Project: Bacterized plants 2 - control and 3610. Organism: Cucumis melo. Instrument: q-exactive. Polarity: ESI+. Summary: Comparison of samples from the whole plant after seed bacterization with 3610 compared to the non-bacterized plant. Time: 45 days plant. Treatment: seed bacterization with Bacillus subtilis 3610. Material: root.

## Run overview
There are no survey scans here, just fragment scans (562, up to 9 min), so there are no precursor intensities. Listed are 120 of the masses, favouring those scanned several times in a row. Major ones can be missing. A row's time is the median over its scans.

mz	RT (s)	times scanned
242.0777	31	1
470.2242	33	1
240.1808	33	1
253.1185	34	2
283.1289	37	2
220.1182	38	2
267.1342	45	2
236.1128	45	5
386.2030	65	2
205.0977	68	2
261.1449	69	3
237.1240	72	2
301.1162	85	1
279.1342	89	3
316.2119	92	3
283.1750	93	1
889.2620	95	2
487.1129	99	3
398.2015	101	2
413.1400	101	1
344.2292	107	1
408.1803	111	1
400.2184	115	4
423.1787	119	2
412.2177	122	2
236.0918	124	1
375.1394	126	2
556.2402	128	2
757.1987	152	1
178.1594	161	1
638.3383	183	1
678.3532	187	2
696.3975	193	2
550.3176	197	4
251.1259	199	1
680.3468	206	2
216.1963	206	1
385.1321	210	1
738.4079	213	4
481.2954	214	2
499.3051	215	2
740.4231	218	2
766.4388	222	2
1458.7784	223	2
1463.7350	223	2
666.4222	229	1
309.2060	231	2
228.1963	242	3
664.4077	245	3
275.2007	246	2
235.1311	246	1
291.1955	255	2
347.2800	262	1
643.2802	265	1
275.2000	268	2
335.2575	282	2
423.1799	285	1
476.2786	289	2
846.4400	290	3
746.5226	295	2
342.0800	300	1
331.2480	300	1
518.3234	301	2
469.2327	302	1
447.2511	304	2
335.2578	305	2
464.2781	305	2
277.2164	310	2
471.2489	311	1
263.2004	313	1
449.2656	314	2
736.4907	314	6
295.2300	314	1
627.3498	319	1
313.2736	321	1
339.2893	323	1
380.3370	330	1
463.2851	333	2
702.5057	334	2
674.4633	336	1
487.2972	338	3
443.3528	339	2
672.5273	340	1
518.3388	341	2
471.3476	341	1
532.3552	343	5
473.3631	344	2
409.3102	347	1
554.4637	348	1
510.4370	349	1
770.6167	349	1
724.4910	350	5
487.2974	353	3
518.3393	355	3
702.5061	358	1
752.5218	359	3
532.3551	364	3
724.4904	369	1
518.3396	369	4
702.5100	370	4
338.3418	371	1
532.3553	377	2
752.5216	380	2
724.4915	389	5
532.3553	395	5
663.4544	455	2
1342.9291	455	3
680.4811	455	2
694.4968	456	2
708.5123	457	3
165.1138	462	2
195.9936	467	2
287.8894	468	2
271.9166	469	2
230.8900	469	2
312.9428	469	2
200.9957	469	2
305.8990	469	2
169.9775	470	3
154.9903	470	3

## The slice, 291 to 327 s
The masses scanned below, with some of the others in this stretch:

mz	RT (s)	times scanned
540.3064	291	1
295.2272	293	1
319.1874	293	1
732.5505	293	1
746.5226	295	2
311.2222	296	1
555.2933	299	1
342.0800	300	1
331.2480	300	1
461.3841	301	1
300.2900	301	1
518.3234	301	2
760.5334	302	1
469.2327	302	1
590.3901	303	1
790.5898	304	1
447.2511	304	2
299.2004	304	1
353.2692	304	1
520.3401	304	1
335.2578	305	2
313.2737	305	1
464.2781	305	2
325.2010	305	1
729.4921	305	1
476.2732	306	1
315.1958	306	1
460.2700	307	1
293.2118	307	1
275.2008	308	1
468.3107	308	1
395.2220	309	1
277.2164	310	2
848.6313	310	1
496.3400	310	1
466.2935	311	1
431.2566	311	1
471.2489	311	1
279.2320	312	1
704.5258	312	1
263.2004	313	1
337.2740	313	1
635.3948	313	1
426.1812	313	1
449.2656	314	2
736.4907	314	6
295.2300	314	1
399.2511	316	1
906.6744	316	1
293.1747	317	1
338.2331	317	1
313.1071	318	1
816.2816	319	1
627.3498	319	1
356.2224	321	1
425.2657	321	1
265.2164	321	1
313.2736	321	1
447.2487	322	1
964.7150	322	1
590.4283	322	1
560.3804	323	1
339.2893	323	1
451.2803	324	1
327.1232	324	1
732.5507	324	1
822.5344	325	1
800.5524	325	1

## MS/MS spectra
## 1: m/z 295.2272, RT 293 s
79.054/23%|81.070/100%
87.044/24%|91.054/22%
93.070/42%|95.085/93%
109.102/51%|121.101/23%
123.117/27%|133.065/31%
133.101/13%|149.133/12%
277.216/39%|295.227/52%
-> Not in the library, but it fragments like 2,4,6-Tri-tert-butylphenol (CC(C)(C)c1cc(C(C)(C)C)c(O)c(C(C)(C)C)c1) offset by +31.9898 = +O2. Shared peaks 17, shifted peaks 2. Ion C18H31O3+, neutral C18H30O3. Suggests two more oxygens. The link is tentative.
Peak formulas, by exact mass: m/z 79.054 C6H7+; m/z 81.070 C6H9+; m/z 87.044 C4H7O2+; m/z 91.054 C7H7+; m/z 93.070 C7H9+; m/z 95.085 C7H11+; m/z 109.102 C8H13+ (C10H18O3 lost); m/z 121.101 C9H13+ (C9H18O3 lost); m/z 123.117 C9H15+ (C9H16O3 lost); m/z 133.101 C10H13+ (C8H18O3 lost); m/z 149.133 C11H17+ (C7H14O3 lost); m/z 277.216 C18H29O2+ (H2O lost); m/z 295.227 C18H31O3+ (precursor)

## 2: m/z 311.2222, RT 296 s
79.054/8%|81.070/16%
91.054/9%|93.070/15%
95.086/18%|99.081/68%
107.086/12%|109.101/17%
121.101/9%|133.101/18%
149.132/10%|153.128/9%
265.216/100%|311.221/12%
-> Composition C18H31O4+; not identified further.
Peak formulas, by exact mass: m/z 79.054 C6H7+; m/z 81.070 C6H9+; m/z 91.054 C7H7+; m/z 93.070 C7H9+; m/z 95.086 C7H11+; m/z 99.081 C6H11O+; m/z 107.086 C8H11+; m/z 109.101 C8H13+; m/z 121.101 C9H13+ (C9H18O4 lost); m/z 133.101 C10H13+ (C8H18O4 lost); m/z 149.132 C11H17+ (C7H14O4 lost); m/z 153.128 C10H17O+ (C8H14O3 lost); m/z 265.216 C17H29O2+ (CH2O2 lost); m/z 311.221 C18H31O4+ (precursor)

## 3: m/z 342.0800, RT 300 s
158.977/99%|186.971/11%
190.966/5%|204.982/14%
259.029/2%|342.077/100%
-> Best structure, with high confidence: Propiconazole, CCCC1COC(Cn2cncn2)(c2ccc(Cl)cc2Cl)O1 (C15H17Cl2N3O2, [M+H]+).
Peak formulas, by exact mass: m/z 158.977 C7H5Cl2+ (C8H13N3O2 lost); m/z 186.971 C8H5Cl2O+ (C7H13N3O lost); m/z 190.966 C7H5Cl2O2+ (C8H13N3 lost); m/z 204.982 C8H7Cl2O2+ (C7H11N3 lost); m/z 342.077 C15H18Cl2N3O2+ (precursor)
Ranked candidates for C15H17Cl2N3O2 [M+H]+: Propiconazole, CCCC1COC(Cn2cncn2)(c2ccc(Cl)cc2Cl)O1, p=95%; none of these, p=5%

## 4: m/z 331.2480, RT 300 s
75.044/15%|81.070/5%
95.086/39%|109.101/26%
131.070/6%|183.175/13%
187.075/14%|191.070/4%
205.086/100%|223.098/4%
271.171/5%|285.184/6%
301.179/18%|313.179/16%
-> Tentative composition C18H35O5+. Another ion of the same compound would help confirm this.

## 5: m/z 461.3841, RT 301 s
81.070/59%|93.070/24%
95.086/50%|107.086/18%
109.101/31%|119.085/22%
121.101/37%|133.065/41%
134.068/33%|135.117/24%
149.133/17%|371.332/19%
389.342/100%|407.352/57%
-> Likely formula C26H52O6 ([M+H]+, ion C26H53O6+).
Peak formulas, by exact mass: m/z 81.070 C6H9+; m/z 93.070 C7H9+; m/z 95.086 C7H11+; m/z 107.086 C8H11+; m/z 109.101 C8H13+; m/z 119.085 C9H11+; m/z 121.101 C9H13+; m/z 133.065 C9H9O+; m/z 135.117 C10H15+; m/z 149.133 C11H17+; m/z 371.332 C26H43O+; m/z 389.342 C26H45O2+; m/z 407.352 C26H47O3+ (3 H2O lost)
Ranked candidates for C26H52O6 [M+H]+: 2,16,17,21-tetrahydroxyhexacosanoic acid, CCCCCC(O)CCCC(O)C(O)CCCCCCCCCCCCCC(O)C(=O)O, p=11%; [1,2,2,3,3-pentakis(hydroxymethyl)cycloicosyl]methanol, OCC1(CO)CCCCCCCCCCCCCCCCCC(CO)(CO)C1(CO)CO, p=3%; none of these, p=86%

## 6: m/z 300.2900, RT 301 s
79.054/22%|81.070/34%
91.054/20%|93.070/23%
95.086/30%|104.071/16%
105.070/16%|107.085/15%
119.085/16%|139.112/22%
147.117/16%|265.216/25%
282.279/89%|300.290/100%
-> Likely formula C18H37NO2 ([M+H]+, ion C18H38NO2+).
Peak formulas, by exact mass: m/z 79.054 C6H7+; m/z 81.070 C6H9+; m/z 91.054 C7H7+; m/z 93.070 C7H9+; m/z 95.086 C7H11+; m/z 104.071 C4H10NO2+ (C14H28 lost); m/z 105.070 C8H9+; m/z 107.085 C8H11+; m/z 119.085 C9H11+; m/z 139.112 C9H15O+; m/z 147.117 C11H15+; m/z 282.279 C18H36NO+ (H2O lost); m/z 300.290 C18H38NO2+ (precursor)

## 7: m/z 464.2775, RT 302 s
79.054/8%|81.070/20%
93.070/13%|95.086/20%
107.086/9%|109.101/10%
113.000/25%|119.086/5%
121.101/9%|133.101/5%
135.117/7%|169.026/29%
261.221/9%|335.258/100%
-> Likely formula C22H39O7P ([M+NH4]+, ion C22H43NO7P+). Class: Glycerophospholipids.
Peak formulas, by exact mass: m/z 79.054 C6H7+; m/z 81.070 C6H9+; m/z 93.070 C7H9+; m/z 95.086 C7H11+; m/z 107.086 C8H11+; m/z 109.101 C8H13+; m/z 113.000 CH6O4P+; m/z 119.086 C9H11+; m/z 121.101 C9H13+; m/z 133.101 C10H13+; m/z 135.117 C10H15+; m/z 169.026 C4H10O5P+; m/z 261.221 C18H29O+; m/z 335.258 C21H35O3+
Ranked candidates for C22H39O7P [M+NH4]+: CCC=CCC=CCC=CCCCCCCCC(=O)OCC(O)COP(=O)(O)OC (in silico), p=16%; CCC=CCC=CCC=CCCCCCCCC(=O)OC(CO)COP(=O)(O)OC (in silico), p=3%; none of these, p=81%

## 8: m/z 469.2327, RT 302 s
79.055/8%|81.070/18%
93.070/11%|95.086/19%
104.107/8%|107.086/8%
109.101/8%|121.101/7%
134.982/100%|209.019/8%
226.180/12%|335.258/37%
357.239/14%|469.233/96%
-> Comes out with scan 7, and the two masses fit one molecule, C22H39O7P, as [M+NH4]+ there and [M+Na]+ here. That would make the ion C22H39NaO7P+.
Peak formulas, by exact mass: m/z 79.055 C6H7+; m/z 81.070 C6H9+; m/z 93.070 C7H9+; m/z 95.086 C7H11+; m/z 107.086 C8H11+; m/z 109.101 C8H13+; m/z 121.101 C9H13+; m/z 134.982 CH5NaO4P+; m/z 209.019 C4H11NaO6P+; m/z 335.258 C21H35O3+ (CH4NaO4P lost); m/z 469.233 C22H39NaO7P+ (precursor)

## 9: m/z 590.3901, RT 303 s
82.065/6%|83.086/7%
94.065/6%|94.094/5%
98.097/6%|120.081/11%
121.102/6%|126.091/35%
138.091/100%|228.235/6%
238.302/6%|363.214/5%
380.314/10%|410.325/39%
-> Ranked ion formulas (unconfirmed): C30H56NO10+, score 0.75. Under C30H56NO10+: fragments: 410.325 C24H44NO4+, 121.102 C9H13+, 83.086 C6H11+. Neutral losses: C6H12O6 to 410.325.

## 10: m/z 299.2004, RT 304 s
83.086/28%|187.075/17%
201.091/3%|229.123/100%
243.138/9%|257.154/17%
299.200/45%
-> Composition C20H27O2+; not identified further.
Peak formulas, by exact mass: m/z 83.086 C6H11+; m/z 187.075 C12H11O2+ (C8H16 lost); m/z 229.123 C15H17O2+ (C5H10 lost); m/z 243.138 C16H19O2+ (C4H8 lost); m/z 257.154 C17H21O2+ (C3H6 lost); m/z 299.200 C20H27O2+ (precursor)

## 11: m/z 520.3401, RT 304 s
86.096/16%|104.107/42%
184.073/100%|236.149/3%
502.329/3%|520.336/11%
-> Fragments are those of a lysophosphatidylcholine. Mass fits LPC 18:2, C26H50NO7P, as [M+H]+.
Peak formulas, by exact mass: m/z 86.096 C5H12N+; m/z 104.107 C5H14NO+; m/z 184.073 C5H15NO4P+; m/z 520.336 C26H51NO7P+ (precursor)

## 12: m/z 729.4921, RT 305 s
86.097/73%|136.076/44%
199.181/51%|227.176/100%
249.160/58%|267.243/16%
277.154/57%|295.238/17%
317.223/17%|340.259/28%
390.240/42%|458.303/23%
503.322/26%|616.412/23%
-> Likely formula C39H64N6O7 ([M+H]+, ion C39H65N6O7+). Class: Carboxylic acids and derivatives.
Peak formulas, by exact mass: m/z 86.097 C5H12N+; m/z 136.076 C8H10NO+; m/z 199.181 C11H23N2O+; m/z 227.176 C12H23N2O2+; m/z 249.160 C14H21N2O2+; m/z 267.243 C16H31N2O+; m/z 277.154 C15H21N2O3+; m/z 295.238 C17H31N2O2+; m/z 317.223 C19H29N2O2+; m/z 340.259 C18H34N3O3+; m/z 390.240 C21H32N3O4+; m/z 616.412 C38H54N3O4+

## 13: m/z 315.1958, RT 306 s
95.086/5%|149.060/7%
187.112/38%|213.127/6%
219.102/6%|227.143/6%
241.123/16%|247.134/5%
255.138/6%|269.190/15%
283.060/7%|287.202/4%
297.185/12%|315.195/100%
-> Composition C20H27O3+; not identified further.
Peak formulas, by exact mass: m/z 95.086 C7H11+; m/z 149.060 C9H9O2+ (C11H18O lost); m/z 187.112 C13H15O+ (C7H12O2 lost); m/z 213.127 C15H17O+ (C5H10O2 lost); m/z 219.102 C13H15O3+ (C7H12 lost); m/z 227.143 C16H19O+ (C4H8O2 lost); m/z 241.123 C16H17O2+ (C4H10O lost); m/z 255.138 C17H19O2+ (C3H8O lost); m/z 269.190 C19H25O+ (CH2O2 lost); m/z 287.202 C19H27O2+ (CO lost); m/z 297.185 C20H25O2+ (H2O lost); m/z 315.195 C20H27O3+ (precursor)

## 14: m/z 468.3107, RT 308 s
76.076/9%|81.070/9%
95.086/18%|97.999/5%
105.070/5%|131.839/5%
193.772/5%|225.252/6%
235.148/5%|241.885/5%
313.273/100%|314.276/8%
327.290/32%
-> Fragments are those of a lysophosphatidylethanolamine. Mass fits LPE 17:0, C22H46NO7P, as [M+H]+. Branching and the place of the chain on the backbone are not determined.
Peak formulas, by exact mass: m/z 76.076 C3H10NO+; m/z 81.070 C6H9+; m/z 95.086 C7H11+; m/z 105.070 C8H9+; m/z 235.148 C18H19+; m/z 313.273 C19H37O3+ (C3H10NO4P lost); m/z 327.290 C20H39O3+ (C2H8NO4P lost)

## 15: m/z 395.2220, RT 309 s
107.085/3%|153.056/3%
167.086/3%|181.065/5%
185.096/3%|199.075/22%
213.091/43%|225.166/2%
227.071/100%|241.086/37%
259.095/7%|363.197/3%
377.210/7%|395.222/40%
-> Composition C25H31O4+; not identified further.
Peak formulas, by exact mass: m/z 181.065 C13H9O+; m/z 199.075 C13H11O2+ (C12H20O2 lost); m/z 213.091 C14H13O2+ (C11H18O2 lost); m/z 227.071 C14H11O3+ (C11H20O lost); m/z 241.086 C15H13O3+ (C10H18O lost); m/z 259.095 C15H15O4+ (C10H16 lost); m/z 377.210 C25H29O3+ (H2O lost); m/z 395.222 C25H31O4+ (precursor)

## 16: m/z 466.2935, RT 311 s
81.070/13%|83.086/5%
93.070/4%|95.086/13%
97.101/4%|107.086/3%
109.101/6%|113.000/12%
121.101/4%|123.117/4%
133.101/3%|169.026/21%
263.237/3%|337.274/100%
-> Composition C22H45NO7P+; not identified further. Class: Glycerophospholipids.
Peak formulas, by exact mass: m/z 81.070 C6H9+; m/z 83.086 C6H11+; m/z 93.070 C7H9+; m/z 95.086 C7H11+; m/z 109.101 C8H13+; m/z 113.000 CH6O4P+; m/z 169.026 C4H10O5P+; m/z 337.274 C21H37O3+

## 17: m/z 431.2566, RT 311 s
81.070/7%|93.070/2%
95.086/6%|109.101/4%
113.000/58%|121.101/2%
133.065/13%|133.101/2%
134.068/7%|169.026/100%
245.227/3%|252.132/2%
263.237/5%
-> Composition C22H40O6P+; not identified further. Another ion of the same compound would help confirm this.
Peak formulas, by exact mass: m/z 81.070 C6H9+; m/z 95.086 C7H11+; m/z 109.101 C8H13+; m/z 113.000 CH6O4P+; m/z 133.065 C9H9O+; m/z 169.026 C4H10O5P+; m/z 263.237 C18H31O+ (C4H9O5P lost)

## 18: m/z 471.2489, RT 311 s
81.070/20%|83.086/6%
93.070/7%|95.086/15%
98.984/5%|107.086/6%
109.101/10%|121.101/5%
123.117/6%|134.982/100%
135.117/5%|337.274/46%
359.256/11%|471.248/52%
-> Likely formula C22H41O7P ([M+Na]+, ion C22H41NaO7P+).
Peak formulas, by exact mass: m/z 81.070 C6H9+; m/z 83.086 C6H11+; m/z 93.070 C7H9+; m/z 95.086 C7H11+; m/z 107.086 C8H11+; m/z 109.101 C8H13+; m/z 121.101 C9H13+; m/z 123.117 C9H15+; m/z 134.982 CH5NaO4P+; m/z 135.117 C10H15+; m/z 337.274 C21H37O3+ (CH4NaO4P lost); m/z 359.256 C21H36NaO3+ (CH5O4P lost); m/z 471.248 C22H41NaO7P+ (precursor)
Ranked candidates for C22H41O7P [M+Na]+: CCCCCC=CCC=CCCCCCCCC(=O)OCC(O)COP(=O)(O)OC, p=43%; CCCCCC=CCC=CCCCCCCCC(=O)OC(CO)COP(=O)(O)OC (in silico), p=6%; none of these, p=51%

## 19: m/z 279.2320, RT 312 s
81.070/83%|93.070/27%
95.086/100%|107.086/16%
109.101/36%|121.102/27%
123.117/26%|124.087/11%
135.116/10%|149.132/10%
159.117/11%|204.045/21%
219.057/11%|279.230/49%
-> Composition C18H31O2+; not identified further.
Peak formulas, by exact mass: m/z 81.070 C6H9+ (C12H22O2 lost); m/z 93.070 C7H9+ (C11H22O2 lost); m/z 95.086 C7H11+ (C11H20O2 lost); m/z 107.086 C8H11+ (C10H20O2 lost); m/z 109.101 C8H13+ (C10H18O2 lost); m/z 121.102 C9H13+ (C9H18O2 lost); m/z 123.117 C9H15+ (C9H16O2 lost); m/z 135.116 C10H15+ (C8H16O2 lost); m/z 149.132 C11H17+ (C7H14O2 lost); m/z 279.230 C18H31O2+ (precursor)

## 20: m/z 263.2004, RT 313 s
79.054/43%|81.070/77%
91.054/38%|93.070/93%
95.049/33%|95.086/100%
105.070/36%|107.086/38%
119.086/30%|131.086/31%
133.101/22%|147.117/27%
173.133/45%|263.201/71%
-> Composition C17H27O2+; not identified further.
Peak formulas, by exact mass: m/z 79.054 C6H7+ (C11H20O2 lost); m/z 81.070 C6H9+ (C11H18O2 lost); m/z 91.054 C7H7+ (C10H20O2 lost); m/z 93.070 C7H9+ (C10H18O2 lost); m/z 95.049 C6H7O+ (C11H20O lost); m/z 95.086 C7H11+ (C10H16O2 lost); m/z 105.070 C8H9+ (C9H18O2 lost); m/z 107.086 C8H11+ (C9H16O2 lost); m/z 119.086 C9H11+ (C8H16O2 lost); m/z 131.086 C10H11+ (C7H16O2 lost); m/z 133.101 C10H13+ (C7H14O2 lost); m/z 147.117 C11H15+ (C6H12O2 lost); m/z 173.133 C13H17+ (C4H10O2 lost); m/z 263.201 C17H27O2+ (precursor)

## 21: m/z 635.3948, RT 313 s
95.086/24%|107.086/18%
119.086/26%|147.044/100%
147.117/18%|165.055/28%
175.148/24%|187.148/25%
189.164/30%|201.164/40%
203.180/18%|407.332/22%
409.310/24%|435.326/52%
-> Likely formula C39H54O7 ([M+H]+, ion C39H55O7+).
Peak formulas, by exact mass: m/z 95.086 C7H11+; m/z 107.086 C8H11+; m/z 119.086 C9H11+; m/z 147.044 C9H7O2+; m/z 147.117 C11H15+; m/z 165.055 C9H9O3+; m/z 175.148 C13H19+; m/z 187.148 C14H19+; m/z 189.164 C14H21+; m/z 201.164 C15H21+; m/z 203.180 C15H23+; m/z 407.332 C29H43O+; m/z 409.310 C28H41O2+; m/z 435.326 C30H43O2+

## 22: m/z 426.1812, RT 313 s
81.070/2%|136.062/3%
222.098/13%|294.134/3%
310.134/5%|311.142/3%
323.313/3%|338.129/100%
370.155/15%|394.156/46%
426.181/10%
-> Tentative composition C26H24N3O3+.
Peak formulas, by exact mass: m/z 310.134 C21H16N3+ (C5H8O3 lost); m/z 338.129 C22H16N3O+ (C4H8O2 lost); m/z 370.155 C23H20N3O2+ (C3H4O lost); m/z 394.156 C25H20N3O2+ (CH4O lost); m/z 426.181 C26H24N3O3+ (precursor)

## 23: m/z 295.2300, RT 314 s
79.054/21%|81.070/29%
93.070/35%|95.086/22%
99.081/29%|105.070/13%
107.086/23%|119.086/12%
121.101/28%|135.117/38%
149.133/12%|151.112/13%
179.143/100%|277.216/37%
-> Low-mass fragments fit 95.086 C7H11+, 93.070 C7H9+, 81.070 C6H9+, 79.054 C6H7+.

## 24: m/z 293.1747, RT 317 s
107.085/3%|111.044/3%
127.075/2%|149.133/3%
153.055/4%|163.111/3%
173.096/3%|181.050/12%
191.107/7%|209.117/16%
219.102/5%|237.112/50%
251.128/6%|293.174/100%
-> Composition C17H25O4+; not identified further.
Peak formulas, by exact mass: m/z 107.085 C8H11+ (C9H14O4 lost); m/z 111.044 C6H7O2+ (C11H18O2 lost); m/z 127.075 C7H11O2+ (C10H14O2 lost); m/z 149.133 C11H17+ (C6H8O4 lost); m/z 153.055 C8H9O3+ (C9H16O lost); m/z 163.111 C11H15O+ (C6H10O3 lost); m/z 173.096 C12H13O+ (C5H12O3 lost); m/z 181.050 C9H9O4+ (C8H16 lost); m/z 191.107 C12H15O2+ (C5H10O2 lost); m/z 209.117 C12H17O3+ (C5H8O lost); m/z 219.102 C13H15O3+ (C4H10O lost); m/z 237.112 C13H17O4+ (C4H8 lost); m/z 251.128 C14H19O4+ (C3H6 lost); m/z 293.174 C17H25O4+ (precursor)

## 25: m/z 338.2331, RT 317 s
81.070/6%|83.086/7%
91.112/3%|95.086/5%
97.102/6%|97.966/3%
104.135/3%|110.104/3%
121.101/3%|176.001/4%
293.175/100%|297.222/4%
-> Tentative composition C19H32NO4+. This spectrum alone may not be enough to confirm it.
Peak formulas, by exact mass: m/z 81.070 C6H9+; m/z 83.086 C6H11+; m/z 95.086 C7H11+; m/z 97.102 C7H13+; m/z 293.175 C17H25O4+ (C2H7N lost)

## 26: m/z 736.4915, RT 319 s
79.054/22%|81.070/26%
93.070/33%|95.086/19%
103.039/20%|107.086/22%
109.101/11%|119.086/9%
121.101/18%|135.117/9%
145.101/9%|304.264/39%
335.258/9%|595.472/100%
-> Fragments are those of a phosphatidylethanolamine. Mass fits PE 36:6, C41H70NO8P, as [M+H]+. Sum composition; the individual chains are not resolved.
Peak formulas, by exact mass: m/z 79.054 C6H7+; m/z 81.070 C6H9+; m/z 93.070 C7H9+; m/z 95.086 C7H11+; m/z 103.039 C4H7O3+; m/z 107.086 C8H11+; m/z 109.101 C8H13+; m/z 119.086 C9H11+; m/z 121.101 C9H13+; m/z 135.117 C10H15+; m/z 145.101 C11H13+; m/z 304.264 C20H34NO+; m/z 335.258 C21H35O3+; m/z 595.472 C39H63O4+ (C2H8NO4P lost)

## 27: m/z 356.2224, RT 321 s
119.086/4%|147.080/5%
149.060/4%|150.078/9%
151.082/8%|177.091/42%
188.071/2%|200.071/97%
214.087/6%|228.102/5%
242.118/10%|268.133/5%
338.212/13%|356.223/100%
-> Composition C22H30NO3+; not identified further. Class: Pyridines and derivatives.
Peak formulas, by exact mass: m/z 119.086 C9H11+; m/z 147.080 C10H11O+; m/z 177.091 C11H13O2+ (C11H17NO lost); m/z 200.071 C12H10NO2+ (C10H20O lost); m/z 214.087 C13H12NO2+ (C9H18O lost); m/z 228.102 C14H14NO2+ (C8H16O lost); m/z 242.118 C15H16NO2+ (C7H14O lost); m/z 268.133 C17H18NO2+ (C5H12O lost); m/z 338.212 C22H28NO2+ (H2O lost); m/z 356.223 C22H30NO3+ (precursor)

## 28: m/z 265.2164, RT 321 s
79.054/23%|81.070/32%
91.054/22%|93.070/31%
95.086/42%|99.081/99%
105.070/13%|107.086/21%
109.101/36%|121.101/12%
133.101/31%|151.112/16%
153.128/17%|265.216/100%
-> Composition C17H29O2+; not identified further.
Peak formulas, by exact mass: m/z 79.054 C6H7+ (C11H22O2 lost); m/z 81.070 C6H9+ (C11H20O2 lost); m/z 91.054 C7H7+ (C10H22O2 lost); m/z 93.070 C7H9+ (C10H20O2 lost); m/z 95.086 C7H11+ (C10H18O2 lost); m/z 99.081 C6H11O+ (C11H18O lost); m/z 105.070 C8H9+ (C9H20O2 lost); m/z 107.086 C8H11+ (C9H18O2 lost); m/z 109.101 C8H13+ (C9H16O2 lost); m/z 121.101 C9H13+ (C8H16O2 lost); m/z 133.101 C10H13+ (C7H16O2 lost); m/z 151.112 C10H15O+ (C7H14O lost); m/z 153.128 C10H17O+ (C7H12O lost); m/z 265.216 C17H29O2+ (precursor)

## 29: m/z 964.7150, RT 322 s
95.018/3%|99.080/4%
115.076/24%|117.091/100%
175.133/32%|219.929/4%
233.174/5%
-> [M+NH4]+ of C48H98O17, probably CC(O)COC(C)COC(C)COC(C)COC(C)COC(C)COC(C)COC(C)COC(C)COC(C)COC(C)COC(C)COC(C)COC(C)COC(C)COC(C)CO.
Peak formulas, by exact mass: m/z 99.080 C6H11O+; m/z 115.076 C6H11O2+; m/z 117.091 C6H13O2+; m/z 175.133 C9H19O3+; m/z 233.174 C12H25O4+
Ranked candidates for C48H98O17 [M+NH4]+: CC(O)COC(C)COC(C)COC(C)COC(C)COC(C)COC(C)COC(C)COC(C)COC(C)COC(C)COC(C)COC(C)COC(C)COC(C)COC(C)CO, p=75%; none of these, p=25%

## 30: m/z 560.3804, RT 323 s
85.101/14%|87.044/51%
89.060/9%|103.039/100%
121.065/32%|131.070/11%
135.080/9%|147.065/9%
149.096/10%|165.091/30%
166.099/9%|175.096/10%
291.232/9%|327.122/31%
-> Tentatively CCCCCCCCCc1ccc(OCCOCCOCCOCCOCCOCCOCC(=O)O)cc1 (C29H50O9, [M+NH4]+).
Peak formulas, by exact mass: m/z 85.101 C6H13+; m/z 87.044 C4H7O2+; m/z 89.060 C4H9O2+; m/z 103.039 C4H7O3+; m/z 121.065 C8H9O+; m/z 131.070 C6H11O3+; m/z 135.080 C9H11O+; m/z 147.065 C6H11O4+; m/z 149.096 C10H13O+; m/z 165.091 C10H13O2+; m/z 175.096 C8H15O4+; m/z 291.232 C19H31O2+
Ranked candidates for C29H50O9 [M+NH4]+: CCCCCCCCCc1ccc(OCCOCCOCCOCCOCCOCCOCC(=O)O)cc1, p=66%; CCC(C)CCC(CC)c1ccc(OCCOCCOCCOCCOCCOCCOCC(=O)O)cc1, p=3%; none of these, p=31%

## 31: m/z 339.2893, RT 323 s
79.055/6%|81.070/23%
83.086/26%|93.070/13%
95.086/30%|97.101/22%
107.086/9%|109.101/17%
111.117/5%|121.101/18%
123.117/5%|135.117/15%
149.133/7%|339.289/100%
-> Composition C21H39O3+; not identified further.
Peak formulas, by exact mass: m/z 79.055 C6H7+; m/z 81.070 C6H9+; m/z 83.086 C6H11+; m/z 93.070 C7H9+; m/z 95.086 C7H11+; m/z 97.101 C7H13+; m/z 107.086 C8H11+; m/z 109.101 C8H13+; m/z 111.117 C8H15+; m/z 121.101 C9H13+; m/z 123.117 C9H15+; m/z 135.117 C10H15+; m/z 149.133 C11H17+ (C10H22O3 lost); m/z 339.289 C21H39O3+ (precursor)

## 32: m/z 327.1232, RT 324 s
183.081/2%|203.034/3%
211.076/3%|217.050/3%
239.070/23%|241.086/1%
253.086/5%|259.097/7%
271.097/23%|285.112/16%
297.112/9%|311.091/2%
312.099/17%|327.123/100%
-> Composition C19H19O5+; not identified further.
Peak formulas, by exact mass: m/z 183.081 C13H11O+ (C6H8O4 lost); m/z 203.034 C11H7O4+ (C8H12O lost); m/z 211.076 C14H11O2+ (C5H8O3 lost); m/z 217.050 C12H9O4+ (C7H10O lost); m/z 239.070 C15H11O3+ (C4H8O2 lost); m/z 241.086 C15H13O3+ (C4H6O2 lost); m/z 253.086 C16H13O3+ (C3H6O2 lost); m/z 259.097 C15H15O4+ (C4H4O lost); m/z 271.097 C16H15O4+ (C3H4O lost); m/z 285.112 C17H17O4+ (C2H2O lost); m/z 297.112 C18H17O4+ (CH2O lost); m/z 311.091 C18H15O5+ (CH4 lost); m/z 312.099 C18H16O5+•; m/z 327.123 C19H19O5+ (precursor)

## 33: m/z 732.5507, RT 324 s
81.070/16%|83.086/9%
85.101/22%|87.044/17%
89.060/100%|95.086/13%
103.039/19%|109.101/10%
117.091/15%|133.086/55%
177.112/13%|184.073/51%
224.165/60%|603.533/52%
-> [M+H]+ of PC 32:1, C40H78NO8P (rule-based lipid annotation).
Peak formulas, by exact mass: m/z 81.070 C6H9+; m/z 83.086 C6H11+; m/z 85.101 C6H13+; m/z 87.044 C4H7O2+; m/z 95.086 C7H11+; m/z 103.039 C4H7O3+; m/z 109.101 C8H13+; m/z 117.091 C6H13O2+; m/z 184.073 C5H15NO4P+; m/z 224.165 C13H22NO2+; m/z 603.533 C39H71O4+

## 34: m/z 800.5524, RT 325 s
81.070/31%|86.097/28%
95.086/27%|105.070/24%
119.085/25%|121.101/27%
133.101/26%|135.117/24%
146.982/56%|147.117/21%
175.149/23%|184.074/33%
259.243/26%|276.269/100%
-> Low-mass fragments fit 147.117 C11H15+, 135.117 C10H15+, 133.101 C10H13+, 121.101 C9H13+, 119.085 C9H11+, 105.070 C8H9+, 95.086 C7H11+, 86.097 C5H12N+, 81.070 C6H9+.

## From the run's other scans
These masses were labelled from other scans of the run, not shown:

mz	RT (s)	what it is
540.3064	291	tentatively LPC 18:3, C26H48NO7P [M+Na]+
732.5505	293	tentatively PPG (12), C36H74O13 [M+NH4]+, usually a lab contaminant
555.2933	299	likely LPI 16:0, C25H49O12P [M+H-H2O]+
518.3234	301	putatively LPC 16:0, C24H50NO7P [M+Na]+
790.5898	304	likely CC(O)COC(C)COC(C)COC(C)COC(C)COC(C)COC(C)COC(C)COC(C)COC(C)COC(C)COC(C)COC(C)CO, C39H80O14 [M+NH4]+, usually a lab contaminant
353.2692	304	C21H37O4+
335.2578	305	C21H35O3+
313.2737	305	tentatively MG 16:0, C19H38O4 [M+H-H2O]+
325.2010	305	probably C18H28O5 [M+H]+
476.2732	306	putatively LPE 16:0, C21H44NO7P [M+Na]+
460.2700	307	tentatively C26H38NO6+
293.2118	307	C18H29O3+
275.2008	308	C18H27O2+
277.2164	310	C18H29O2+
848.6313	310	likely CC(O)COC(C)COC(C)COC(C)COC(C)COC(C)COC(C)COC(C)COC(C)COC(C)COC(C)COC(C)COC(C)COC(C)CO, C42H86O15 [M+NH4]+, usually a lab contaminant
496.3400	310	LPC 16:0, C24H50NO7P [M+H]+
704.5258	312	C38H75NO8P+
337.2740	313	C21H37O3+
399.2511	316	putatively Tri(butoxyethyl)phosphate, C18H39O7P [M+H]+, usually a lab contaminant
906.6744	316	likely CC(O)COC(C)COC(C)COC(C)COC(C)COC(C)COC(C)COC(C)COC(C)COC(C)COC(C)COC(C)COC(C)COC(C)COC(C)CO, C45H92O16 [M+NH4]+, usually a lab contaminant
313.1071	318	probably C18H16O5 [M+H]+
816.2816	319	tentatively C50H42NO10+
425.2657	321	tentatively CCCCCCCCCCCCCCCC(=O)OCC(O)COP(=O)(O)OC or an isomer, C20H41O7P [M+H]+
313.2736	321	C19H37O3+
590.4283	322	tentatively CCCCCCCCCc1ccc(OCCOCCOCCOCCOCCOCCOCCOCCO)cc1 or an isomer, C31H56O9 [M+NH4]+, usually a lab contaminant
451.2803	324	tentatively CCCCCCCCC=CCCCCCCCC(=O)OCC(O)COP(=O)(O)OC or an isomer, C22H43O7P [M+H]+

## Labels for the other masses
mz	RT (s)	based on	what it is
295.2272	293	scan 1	C18H31O3+
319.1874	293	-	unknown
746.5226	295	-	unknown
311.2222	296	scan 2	C18H31O4+
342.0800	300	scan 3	Propiconazole, C15H17Cl2N3O2 [M+H]+
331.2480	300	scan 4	tentatively C18H35O5+
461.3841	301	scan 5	probably C26H52O6 [M+H]+
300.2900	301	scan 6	probably C18H37NO2 [M+H]+
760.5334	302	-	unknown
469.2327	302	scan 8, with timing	probably [M+Na]+ of the molecule that gives 464.2781 (C22H39O7P)
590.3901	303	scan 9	unknown
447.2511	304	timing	probably [M+H]+ of the molecule that gives 464.2781 (C22H39O7P)
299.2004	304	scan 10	C20H27O2+
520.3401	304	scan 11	LPC 18:2, C26H50NO7P [M+H]+
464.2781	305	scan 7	probably C22H39O7P [M+NH4]+
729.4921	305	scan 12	probably C39H64N6O7 [M+H]+
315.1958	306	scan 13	C20H27O3+
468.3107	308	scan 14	LPE 17:0, C22H46NO7P [M+H]+
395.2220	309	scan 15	C25H31O4+
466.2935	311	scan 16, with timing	probably [M+NH4]+ of the molecule that gives 471.2489 (C22H41O7P)
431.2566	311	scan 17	probably C22H40O6P+
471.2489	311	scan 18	probably C22H41O7P [M+Na]+
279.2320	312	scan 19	C18H31O2+
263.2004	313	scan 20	C17H27O2+
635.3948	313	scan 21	probably C39H54O7 [M+H]+
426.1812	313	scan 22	tentatively C26H24N3O3+
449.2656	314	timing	probably [M+H]+ of the molecule that gives 471.2489 (C22H41O7P)
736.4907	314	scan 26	PE 36:6, C41H70NO8P [M+H]+
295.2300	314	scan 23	unknown
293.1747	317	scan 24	C17H25O4+
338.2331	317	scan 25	tentatively C19H32NO4+
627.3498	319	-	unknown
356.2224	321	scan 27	C22H30NO3+
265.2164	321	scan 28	C17H29O2+
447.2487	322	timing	probably [M+Na]+ of the molecule that gives 425.2657 (tentatively CCCCCCCCCCCCCCCC(=O)OCC(O)COP(=O)(O)OC or an isomer)
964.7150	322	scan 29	likely CC(O)COC(C)COC(C)COC(C)COC(C)COC(C)COC(C)COC(C)COC(C)COC(C)COC(C)COC(C)COC(C)COC(C)COC(C)COC(C)CO, C48H98O17 [M+NH4]+, usually a lab contaminant
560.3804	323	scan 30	tentatively CCCCCCCCCc1ccc(OCCOCCOCCOCCOCCOCCOCC(=O)O)cc1, C29H50O9 [M+NH4]+, usually a lab contaminant
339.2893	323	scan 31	C21H39O3+
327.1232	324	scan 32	C19H19O5+
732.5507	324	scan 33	PC 32:1, C40H78NO8P [M+H]+
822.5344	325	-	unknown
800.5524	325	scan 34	unknown

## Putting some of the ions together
- At 305 s, 3 masses probably come from one molecule, C22H39O7P: 464.2781 [M+NH4]+, 447.2511 [M+H]+ and 469.2327 [M+Na]+.
- At 311 s, 3 masses probably come from one molecule, C22H41O7P: 471.2489 [M+Na]+, 449.2656 [M+H]+ and 466.2935 [M+NH4]+.
- At 321 s, 2 masses probably come from one molecule, tentatively CCCCCCCCCCCCCCCC(=O)OCC(O)COP(=O)(O)OC or an isomer (C20H41O7P): 425.2657 [M+H]+ and 447.2487 [M+Na]+.